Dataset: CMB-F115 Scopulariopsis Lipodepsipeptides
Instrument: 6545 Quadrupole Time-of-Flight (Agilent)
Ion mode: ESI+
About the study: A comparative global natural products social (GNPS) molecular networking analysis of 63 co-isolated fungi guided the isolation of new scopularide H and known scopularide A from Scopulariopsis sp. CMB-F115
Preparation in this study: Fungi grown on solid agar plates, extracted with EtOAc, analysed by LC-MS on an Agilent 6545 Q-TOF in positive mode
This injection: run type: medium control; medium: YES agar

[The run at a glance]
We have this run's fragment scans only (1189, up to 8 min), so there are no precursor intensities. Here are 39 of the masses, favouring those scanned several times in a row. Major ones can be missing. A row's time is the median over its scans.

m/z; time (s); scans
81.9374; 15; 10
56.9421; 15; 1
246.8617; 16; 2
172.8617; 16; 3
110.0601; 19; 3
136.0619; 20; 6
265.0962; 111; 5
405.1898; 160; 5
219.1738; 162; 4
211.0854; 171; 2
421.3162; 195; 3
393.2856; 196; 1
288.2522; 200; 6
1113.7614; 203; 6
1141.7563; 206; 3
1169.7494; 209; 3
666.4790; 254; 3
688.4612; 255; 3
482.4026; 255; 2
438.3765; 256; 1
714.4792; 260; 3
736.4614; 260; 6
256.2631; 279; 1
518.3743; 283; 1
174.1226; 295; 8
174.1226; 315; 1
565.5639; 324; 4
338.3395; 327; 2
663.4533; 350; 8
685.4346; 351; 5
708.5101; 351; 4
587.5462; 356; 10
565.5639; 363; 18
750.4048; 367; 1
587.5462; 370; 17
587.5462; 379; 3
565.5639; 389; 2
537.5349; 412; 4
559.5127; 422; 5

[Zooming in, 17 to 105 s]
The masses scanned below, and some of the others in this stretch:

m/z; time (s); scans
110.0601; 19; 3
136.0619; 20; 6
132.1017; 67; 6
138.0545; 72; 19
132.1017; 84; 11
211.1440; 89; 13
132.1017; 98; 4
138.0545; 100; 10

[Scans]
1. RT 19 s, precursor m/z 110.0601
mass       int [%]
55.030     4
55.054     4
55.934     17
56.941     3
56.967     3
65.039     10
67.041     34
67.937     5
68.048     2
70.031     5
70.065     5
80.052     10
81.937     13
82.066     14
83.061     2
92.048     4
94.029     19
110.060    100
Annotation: Ion C6H8NO+, likely [M+H]+ of C6H7NO; structure open.
Assigned peaks: 55.054: C4H7+ loss of C2HNO; 65.039: C5H5+ loss of CH3NO; 68.048: C4H6N+ loss of C2H2O; 82.066: C5H8N+ loss of CO; 92.048: C6H6N+ loss of H2O; 94.029: C5H4NO+ loss of CH4; 110.060: precursor
Candidates for C6H7NO [M+H]+, with the chance of each: 0.22 6-Methyl-3-hydroxypyridine, Cc1ccc(O)cn1; 0.13 3-Hydroxy-2-methylpyridine, Cc1ncccc1O; 0.07 1-Methyl-2-pyridone, Cn1ccccc1=O; 0.58 something else

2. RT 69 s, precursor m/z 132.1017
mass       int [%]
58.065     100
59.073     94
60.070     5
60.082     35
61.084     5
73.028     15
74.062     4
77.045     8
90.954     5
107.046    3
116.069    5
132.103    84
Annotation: [M+H]+ of C6H13NO2; probably Beta-alanine betaine, C[N+](C)(C)CCC(=O)[O-] or a near isomer. Likely class: Organonitrogen compounds.
Assigned peaks: 58.065: C3H8N+ dimethyliminium; 60.082: C3H10N+ protonated trimethylamine; 73.028: C3H5O2+ loss of C3H9N; 132.103: precursor

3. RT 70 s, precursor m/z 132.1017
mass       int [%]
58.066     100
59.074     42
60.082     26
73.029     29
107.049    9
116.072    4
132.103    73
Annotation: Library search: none. Formula candidates: C6H14NO2+, score 0.67. Assuming C6H14NO2+: assigned ions: 73.029 C3H5O2+, 60.082 C3H10N+, 58.066 C3H8N+. Neutral losses: C3H9N to 73.029.

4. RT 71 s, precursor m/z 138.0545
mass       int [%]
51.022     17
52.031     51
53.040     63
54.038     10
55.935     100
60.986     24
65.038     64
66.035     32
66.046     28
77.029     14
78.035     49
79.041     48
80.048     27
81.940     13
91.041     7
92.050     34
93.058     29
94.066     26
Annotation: Composition C7H8NO2+; not identified further. Likely class: Pyridines and derivatives.
Assigned peaks: 51.022: C4H3+ loss of C3H5NO2; 53.040: C4H5+ loss of C3H3NO2; 65.038: C5H5+ loss of C2H3NO2; 66.035: C4H4N+ loss of C3H4O2; 78.035: C5H4N+ loss of C2H4O2; 80.048: C5H6N+ loss of C2H2O2; 92.050: C6H6N+ loss of CH2O2; 94.066: C6H8N+ loss of CO2

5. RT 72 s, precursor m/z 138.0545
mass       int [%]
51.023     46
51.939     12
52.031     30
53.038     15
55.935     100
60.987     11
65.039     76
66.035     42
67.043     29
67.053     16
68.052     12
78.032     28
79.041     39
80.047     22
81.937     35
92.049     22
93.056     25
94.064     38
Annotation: Composition C7H8NO2+; not identified further. Likely class: Pyridines and derivatives.
Assigned peaks: 51.023: C4H3+ loss of C3H5NO2; 53.038: C4H5+ loss of C3H3NO2; 65.039: C5H5+ loss of C2H3NO2; 66.035: C4H4N+ loss of C3H4O2; 78.032: C5H4N+ loss of C2H4O2; 92.049: C6H6N+ loss of CH2O2; 94.064: C6H8N+ loss of CO2

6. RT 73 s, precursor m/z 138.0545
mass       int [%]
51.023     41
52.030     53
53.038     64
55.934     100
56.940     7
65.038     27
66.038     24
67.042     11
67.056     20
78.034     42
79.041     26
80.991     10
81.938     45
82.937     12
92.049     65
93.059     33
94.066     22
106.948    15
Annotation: Composition C7H8NO2+; not identified further. Likely class: Pyridines and derivatives.
Assigned peaks: 51.023: C4H3+ loss of C3H5NO2; 53.038: C4H5+ loss of C3H3NO2; 65.038: C5H5+ loss of C2H3NO2; 67.056: C5H7+ loss of C2HNO2; 78.034: C5H4N+ loss of C2H4O2; 92.049: C6H6N+ loss of CH2O2; 94.066: C6H8N+ loss of CO2

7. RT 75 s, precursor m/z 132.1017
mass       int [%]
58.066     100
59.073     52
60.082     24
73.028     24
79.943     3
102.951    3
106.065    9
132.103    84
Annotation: [M+H]+ of C6H13NO2; probably Beta-alanine betaine, C[N+](C)(C)CCC(=O)[O-] or a near isomer. Likely class: Organonitrogen compounds.
Assigned peaks: 58.066: C3H8N+ dimethyliminium; 60.082: C3H10N+ protonated trimethylamine; 73.028: C3H5O2+ loss of C3H9N; 132.103: precursor

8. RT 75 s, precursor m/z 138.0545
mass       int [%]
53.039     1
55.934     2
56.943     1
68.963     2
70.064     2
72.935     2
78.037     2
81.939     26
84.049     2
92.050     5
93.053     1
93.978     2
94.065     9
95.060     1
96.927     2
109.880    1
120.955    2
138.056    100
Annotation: Composition C7H8NO2+; not identified further. A better scan would help confirm this.

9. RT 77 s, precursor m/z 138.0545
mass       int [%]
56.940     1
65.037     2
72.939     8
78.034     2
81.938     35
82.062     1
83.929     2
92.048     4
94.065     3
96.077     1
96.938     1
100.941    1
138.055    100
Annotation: Composition C7H8NO2+; not identified further. A better scan would help confirm this.

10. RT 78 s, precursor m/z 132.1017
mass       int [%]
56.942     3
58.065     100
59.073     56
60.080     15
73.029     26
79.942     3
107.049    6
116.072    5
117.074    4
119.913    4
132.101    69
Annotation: [M+H]+ of C6H13NO2; probably Beta-alanine betaine, C[N+](C)(C)CCC(=O)[O-] or a near isomer. Likely class: Organonitrogen compounds.
Assigned peaks: 58.065: C3H8N+ dimethyliminium; 60.080: C3H10N+ protonated trimethylamine; 73.029: C3H5O2+ loss of C3H9N; 116.072: C5H10NO2+ loss of CH4; 132.101: precursor

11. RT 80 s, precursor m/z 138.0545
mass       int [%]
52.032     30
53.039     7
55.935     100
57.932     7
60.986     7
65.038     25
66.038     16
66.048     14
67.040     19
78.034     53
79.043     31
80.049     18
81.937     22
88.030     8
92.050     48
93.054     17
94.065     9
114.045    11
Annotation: Composition C7H8NO2+; not identified further. Much of the strong signal is not assigned to this ion.

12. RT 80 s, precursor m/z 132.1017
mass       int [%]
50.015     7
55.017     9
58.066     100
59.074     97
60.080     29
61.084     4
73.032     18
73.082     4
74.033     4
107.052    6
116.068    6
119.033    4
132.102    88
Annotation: [M+H]+ of C6H13NO2; probably Beta-alanine betaine, C[N+](C)(C)CCC(=O)[O-] or a near isomer. Likely class: Organonitrogen compounds.
Assigned peaks: 55.017: C3H3O+; 58.066: C3H8N+ dimethyliminium; 132.102: precursor

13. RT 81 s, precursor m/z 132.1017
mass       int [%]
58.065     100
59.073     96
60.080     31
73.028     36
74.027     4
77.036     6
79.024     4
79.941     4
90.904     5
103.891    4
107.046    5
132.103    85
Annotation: [M+H]+ of C6H13NO2; probably Beta-alanine betaine, C[N+](C)(C)CCC(=O)[O-] or a near isomer. Likely class: Organonitrogen compounds.
Assigned peaks: 58.065: C3H8N+ dimethyliminium; 60.080: C3H10N+ protonated trimethylamine; 73.028: C3H5O2+ loss of C3H9N; 132.103: precursor

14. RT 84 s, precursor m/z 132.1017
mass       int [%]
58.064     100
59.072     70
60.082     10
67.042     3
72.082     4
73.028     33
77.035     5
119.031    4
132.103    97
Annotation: [M+H]+ of C6H13NO2; probably Beta-alanine betaine, C[N+](C)(C)CCC(=O)[O-] or a near isomer. Likely class: Organonitrogen compounds.
Assigned peaks: 58.064: C3H8N+ dimethyliminium; 60.082: C3H10N+ protonated trimethylamine; 73.028: C3H5O2+ loss of C3H9N; 132.103: precursor

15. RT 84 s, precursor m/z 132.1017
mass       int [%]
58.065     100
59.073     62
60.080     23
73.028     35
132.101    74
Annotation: [M+H]+ of C6H13NO2; probably Beta-alanine betaine, C[N+](C)(C)CCC(=O)[O-] or a near isomer. Likely class: Organonitrogen compounds.
Assigned peaks: 58.065: C3H8N+ dimethyliminium; 60.080: C3H10N+ protonated trimethylamine; 73.028: C3H5O2+ loss of C3H9N; 132.101: precursor

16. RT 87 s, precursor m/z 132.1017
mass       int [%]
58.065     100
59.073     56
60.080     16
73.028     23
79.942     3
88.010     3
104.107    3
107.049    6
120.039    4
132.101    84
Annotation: [M+H]+ of C6H13NO2; probably Beta-alanine betaine, C[N+](C)(C)CCC(=O)[O-] or a near isomer. Likely class: Organonitrogen compounds.
Assigned peaks: 58.065: C3H8N+ dimethyliminium; 60.080: C3H10N+ protonated trimethylamine; 73.028: C3H5O2+ loss of C3H9N; 132.101: precursor

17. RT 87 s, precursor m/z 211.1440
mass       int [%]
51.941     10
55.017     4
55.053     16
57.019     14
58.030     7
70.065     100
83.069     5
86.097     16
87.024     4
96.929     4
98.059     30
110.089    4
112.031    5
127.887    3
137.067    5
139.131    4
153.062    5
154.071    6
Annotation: Ion C11H19N2O2+, likely [M+H]+ of C11H18N2O2; structure open. Likely class: Carboxylic acids and derivatives.
Assigned peaks: 55.053: C4H7+; 58.030: C2H4NO+; 70.065: C4H8N+; 86.097: C5H12N+; 98.059: C5H8NO+
Candidates for C11H18N2O2 [M+H]+, with the chance of each: 0.10 Cyclo(proline-leucine), CC(C)CC1NC(=O)C2CCCN2C1=O; 0.90 something else

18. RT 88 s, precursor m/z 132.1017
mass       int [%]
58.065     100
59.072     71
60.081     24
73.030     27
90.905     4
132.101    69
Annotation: [M+H]+ of C6H13NO2; probably Beta-alanine betaine, C[N+](C)(C)CCC(=O)[O-] or a near isomer. Likely class: Organonitrogen compounds.
Assigned peaks: 58.065: C3H8N+ dimethyliminium; 60.081: C3H10N+ protonated trimethylamine; 73.030: C3H5O2+ loss of C3H9N; 132.101: precursor

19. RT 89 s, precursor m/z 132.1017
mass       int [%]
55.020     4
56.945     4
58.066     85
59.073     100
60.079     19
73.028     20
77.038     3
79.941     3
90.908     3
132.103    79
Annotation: [M+H]+ of C6H13NO2; probably Beta-alanine betaine, C[N+](C)(C)CCC(=O)[O-] or a near isomer. Likely class: Organonitrogen compounds.
Assigned peaks: 58.066: C3H8N+ dimethyliminium; 73.028: C3H5O2+ loss of C3H9N; 132.103: precursor

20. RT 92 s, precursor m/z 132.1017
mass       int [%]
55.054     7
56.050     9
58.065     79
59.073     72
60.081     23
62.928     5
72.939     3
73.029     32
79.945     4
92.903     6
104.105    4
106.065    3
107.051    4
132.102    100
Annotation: [M+H]+ of C6H13NO2; probably Beta-alanine betaine, C[N+](C)(C)CCC(=O)[O-] or a near isomer.
Assigned peaks: 55.054: C4H7+ loss of C2H7NO2; 56.050: C3H6N+ loss of C3H8O2; 58.065: C3H8N+ dimethyliminium; 60.081: C3H10N+ protonated trimethylamine; 73.029: C3H5O2+ loss of C3H9N; 104.105: C5H14NO+ loss of CO; 132.102: precursor

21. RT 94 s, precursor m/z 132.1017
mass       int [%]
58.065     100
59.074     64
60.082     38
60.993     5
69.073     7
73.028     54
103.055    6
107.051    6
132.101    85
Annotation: [M+H]+ of C6H13NO2; probably Beta-alanine betaine, C[N+](C)(C)CCC(=O)[O-] or a near isomer. Likely class: Organonitrogen compounds.
Assigned peaks: 58.065: C3H8N+ dimethyliminium; 60.082: C3H10N+ protonated trimethylamine; 73.028: C3H5O2+ loss of C3H9N; 132.101: precursor

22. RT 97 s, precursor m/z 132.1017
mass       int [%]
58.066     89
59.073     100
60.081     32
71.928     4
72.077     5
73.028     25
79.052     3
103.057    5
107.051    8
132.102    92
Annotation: [M+H]+ of C6H13NO2; probably Beta-alanine betaine, C[N+](C)(C)CCC(=O)[O-] or a near isomer. Likely class: Organonitrogen compounds.
Assigned peaks: 58.066: C3H8N+ dimethyliminium; 60.081: C3H10N+ protonated trimethylamine; 73.028: C3H5O2+ loss of C3H9N; 132.102: precursor

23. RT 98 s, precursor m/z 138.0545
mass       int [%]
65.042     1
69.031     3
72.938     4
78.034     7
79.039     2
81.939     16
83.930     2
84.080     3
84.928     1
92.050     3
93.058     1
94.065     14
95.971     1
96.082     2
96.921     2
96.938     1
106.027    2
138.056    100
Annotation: Ion formula probably C7H8NO2+.

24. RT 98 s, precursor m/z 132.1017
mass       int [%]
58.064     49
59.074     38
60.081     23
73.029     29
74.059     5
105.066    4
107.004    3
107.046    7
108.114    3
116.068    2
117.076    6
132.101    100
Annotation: [M+H]+ of C6H13NO2; probably Beta-alanine betaine, C[N+](C)(C)CCC(=O)[O-] or a near isomer. Likely class: Organonitrogen compounds.
Assigned peaks: 58.064: C3H8N+ dimethyliminium; 60.081: C3H10N+ protonated trimethylamine; 73.029: C3H5O2+ loss of C3H9N; 74.059: C3H8NO+ loss of C3H6O; 132.101: precursor

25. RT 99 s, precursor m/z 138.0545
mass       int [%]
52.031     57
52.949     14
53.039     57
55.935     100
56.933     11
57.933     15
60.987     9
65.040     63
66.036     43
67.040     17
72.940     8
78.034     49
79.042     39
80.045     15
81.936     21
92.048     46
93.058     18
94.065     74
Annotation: Composition C7H8NO2+; not identified further. Likely class: Pyridines and derivatives.
Assigned peaks: 53.039: C4H5+ loss of C3H3NO2; 65.040: C5H5+ loss of C2H3NO2; 78.034: C5H4N+ loss of C2H4O2; 92.048: C6H6N+ loss of CH2O2; 94.065: C6H8N+ loss of CO2

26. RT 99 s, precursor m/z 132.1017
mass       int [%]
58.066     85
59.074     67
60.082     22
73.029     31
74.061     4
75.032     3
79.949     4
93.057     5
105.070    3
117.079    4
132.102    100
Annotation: [M+H]+ of C6H13NO2; probably Beta-alanine betaine, C[N+](C)(C)CCC(=O)[O-] or a near isomer. Likely class: Organonitrogen compounds.
Assigned peaks: 58.066: C3H8N+ dimethyliminium; 60.082: C3H10N+ protonated trimethylamine; 73.029: C3H5O2+ loss of C3H9N; 74.061: C3H8NO+ loss of C3H6O; 132.102: precursor

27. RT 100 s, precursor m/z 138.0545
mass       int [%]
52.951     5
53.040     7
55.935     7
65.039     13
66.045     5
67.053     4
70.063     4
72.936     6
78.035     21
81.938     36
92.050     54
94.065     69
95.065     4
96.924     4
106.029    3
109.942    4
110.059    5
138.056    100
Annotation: Composition C7H8NO2+; not identified further. Likely class: Pyridines and derivatives.
Assigned peaks: 53.040: C4H5+ loss of C3H3NO2; 65.039: C5H5+ loss of C2H3NO2; 67.053: C5H7+ loss of C2HNO2; 78.035: C5H4N+ loss of C2H4O2; 92.050: C6H6N+ loss of CH2O2; 94.065: C6H8N+ loss of CO2; 110.059: C6H8NO+ loss of CO; 138.056: precursor

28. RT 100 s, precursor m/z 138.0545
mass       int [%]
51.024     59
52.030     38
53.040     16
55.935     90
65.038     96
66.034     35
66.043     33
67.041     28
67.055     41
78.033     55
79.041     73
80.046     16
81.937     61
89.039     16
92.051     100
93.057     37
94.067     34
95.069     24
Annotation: Composition C7H8NO2+; not identified further. Likely class: Pyridines and derivatives.
Assigned peaks: 51.024: C4H3+ loss of C3H5NO2; 53.040: C4H5+ loss of C3H3NO2; 65.038: C5H5+ loss of C2H3NO2; 66.034: C4H4N+ loss of C3H4O2; 67.055: C5H7+ loss of C2HNO2; 78.033: C5H4N+ loss of C2H4O2; 92.051: C6H6N+ loss of CH2O2

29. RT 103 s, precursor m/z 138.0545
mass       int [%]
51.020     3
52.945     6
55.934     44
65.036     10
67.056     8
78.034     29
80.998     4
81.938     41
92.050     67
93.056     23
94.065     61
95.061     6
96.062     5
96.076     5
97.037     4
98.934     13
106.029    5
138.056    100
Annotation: Composition C7H8NO2+; not identified further.
Assigned peaks: 67.056: C5H7+ loss of C2HNO2; 78.034: C5H4N+ loss of C2H4O2; 80.998: C4HO2+ loss of C3H7N; 92.050: C6H6N+ loss of CH2O2; 94.065: C6H8N+ loss of CO2; 106.029: C6H4NO+ loss of CH4O; 138.056: precursor

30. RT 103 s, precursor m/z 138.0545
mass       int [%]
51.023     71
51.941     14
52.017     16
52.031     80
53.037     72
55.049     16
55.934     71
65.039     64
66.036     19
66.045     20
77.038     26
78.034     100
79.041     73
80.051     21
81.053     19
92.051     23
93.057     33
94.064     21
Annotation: Composition C7H8NO2+; not identified further. Likely class: Pyridines and derivatives.
Assigned peaks: 51.023: C4H3+ loss of C3H5NO2; 52.017: C3H2N+ loss of C4H6O2; 53.037: C4H5+ loss of C3H3NO2; 65.039: C5H5+ loss of C2H3NO2; 77.038: C6H5+ loss of CH3NO2; 78.034: C5H4N+ loss of C2H4O2; 80.051: C5H6N+ loss of C2H2O2; 92.051: C6H6N+ loss of CH2O2; 94.064: C6H8N+ loss of CO2

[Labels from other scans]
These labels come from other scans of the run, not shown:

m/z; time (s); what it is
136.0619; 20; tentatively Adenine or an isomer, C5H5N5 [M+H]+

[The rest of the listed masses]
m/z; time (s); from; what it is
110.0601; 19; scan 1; probably C6H7NO [M+H]+
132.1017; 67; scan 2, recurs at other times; likely Beta-alanine betaine or an isomer, C6H13NO2 [M+H]+ (perhaps background, or a peak's tail)
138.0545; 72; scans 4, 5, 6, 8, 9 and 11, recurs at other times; C7H8NO2+ (perhaps background, or a peak's tail)
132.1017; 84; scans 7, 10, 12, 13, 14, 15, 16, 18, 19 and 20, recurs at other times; likely Beta-alanine betaine or an isomer, C6H13NO2 [M+H]+ (perhaps background, or a peak's tail)
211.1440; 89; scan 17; probably C11H18N2O2 [M+H]+
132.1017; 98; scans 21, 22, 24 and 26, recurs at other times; likely Beta-alanine betaine or an isomer, C6H13NO2 [M+H]+ (perhaps background, or a peak's tail)
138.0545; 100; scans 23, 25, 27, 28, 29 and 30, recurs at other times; tentatively C7H8NO2+ (perhaps background, or a peak's tail)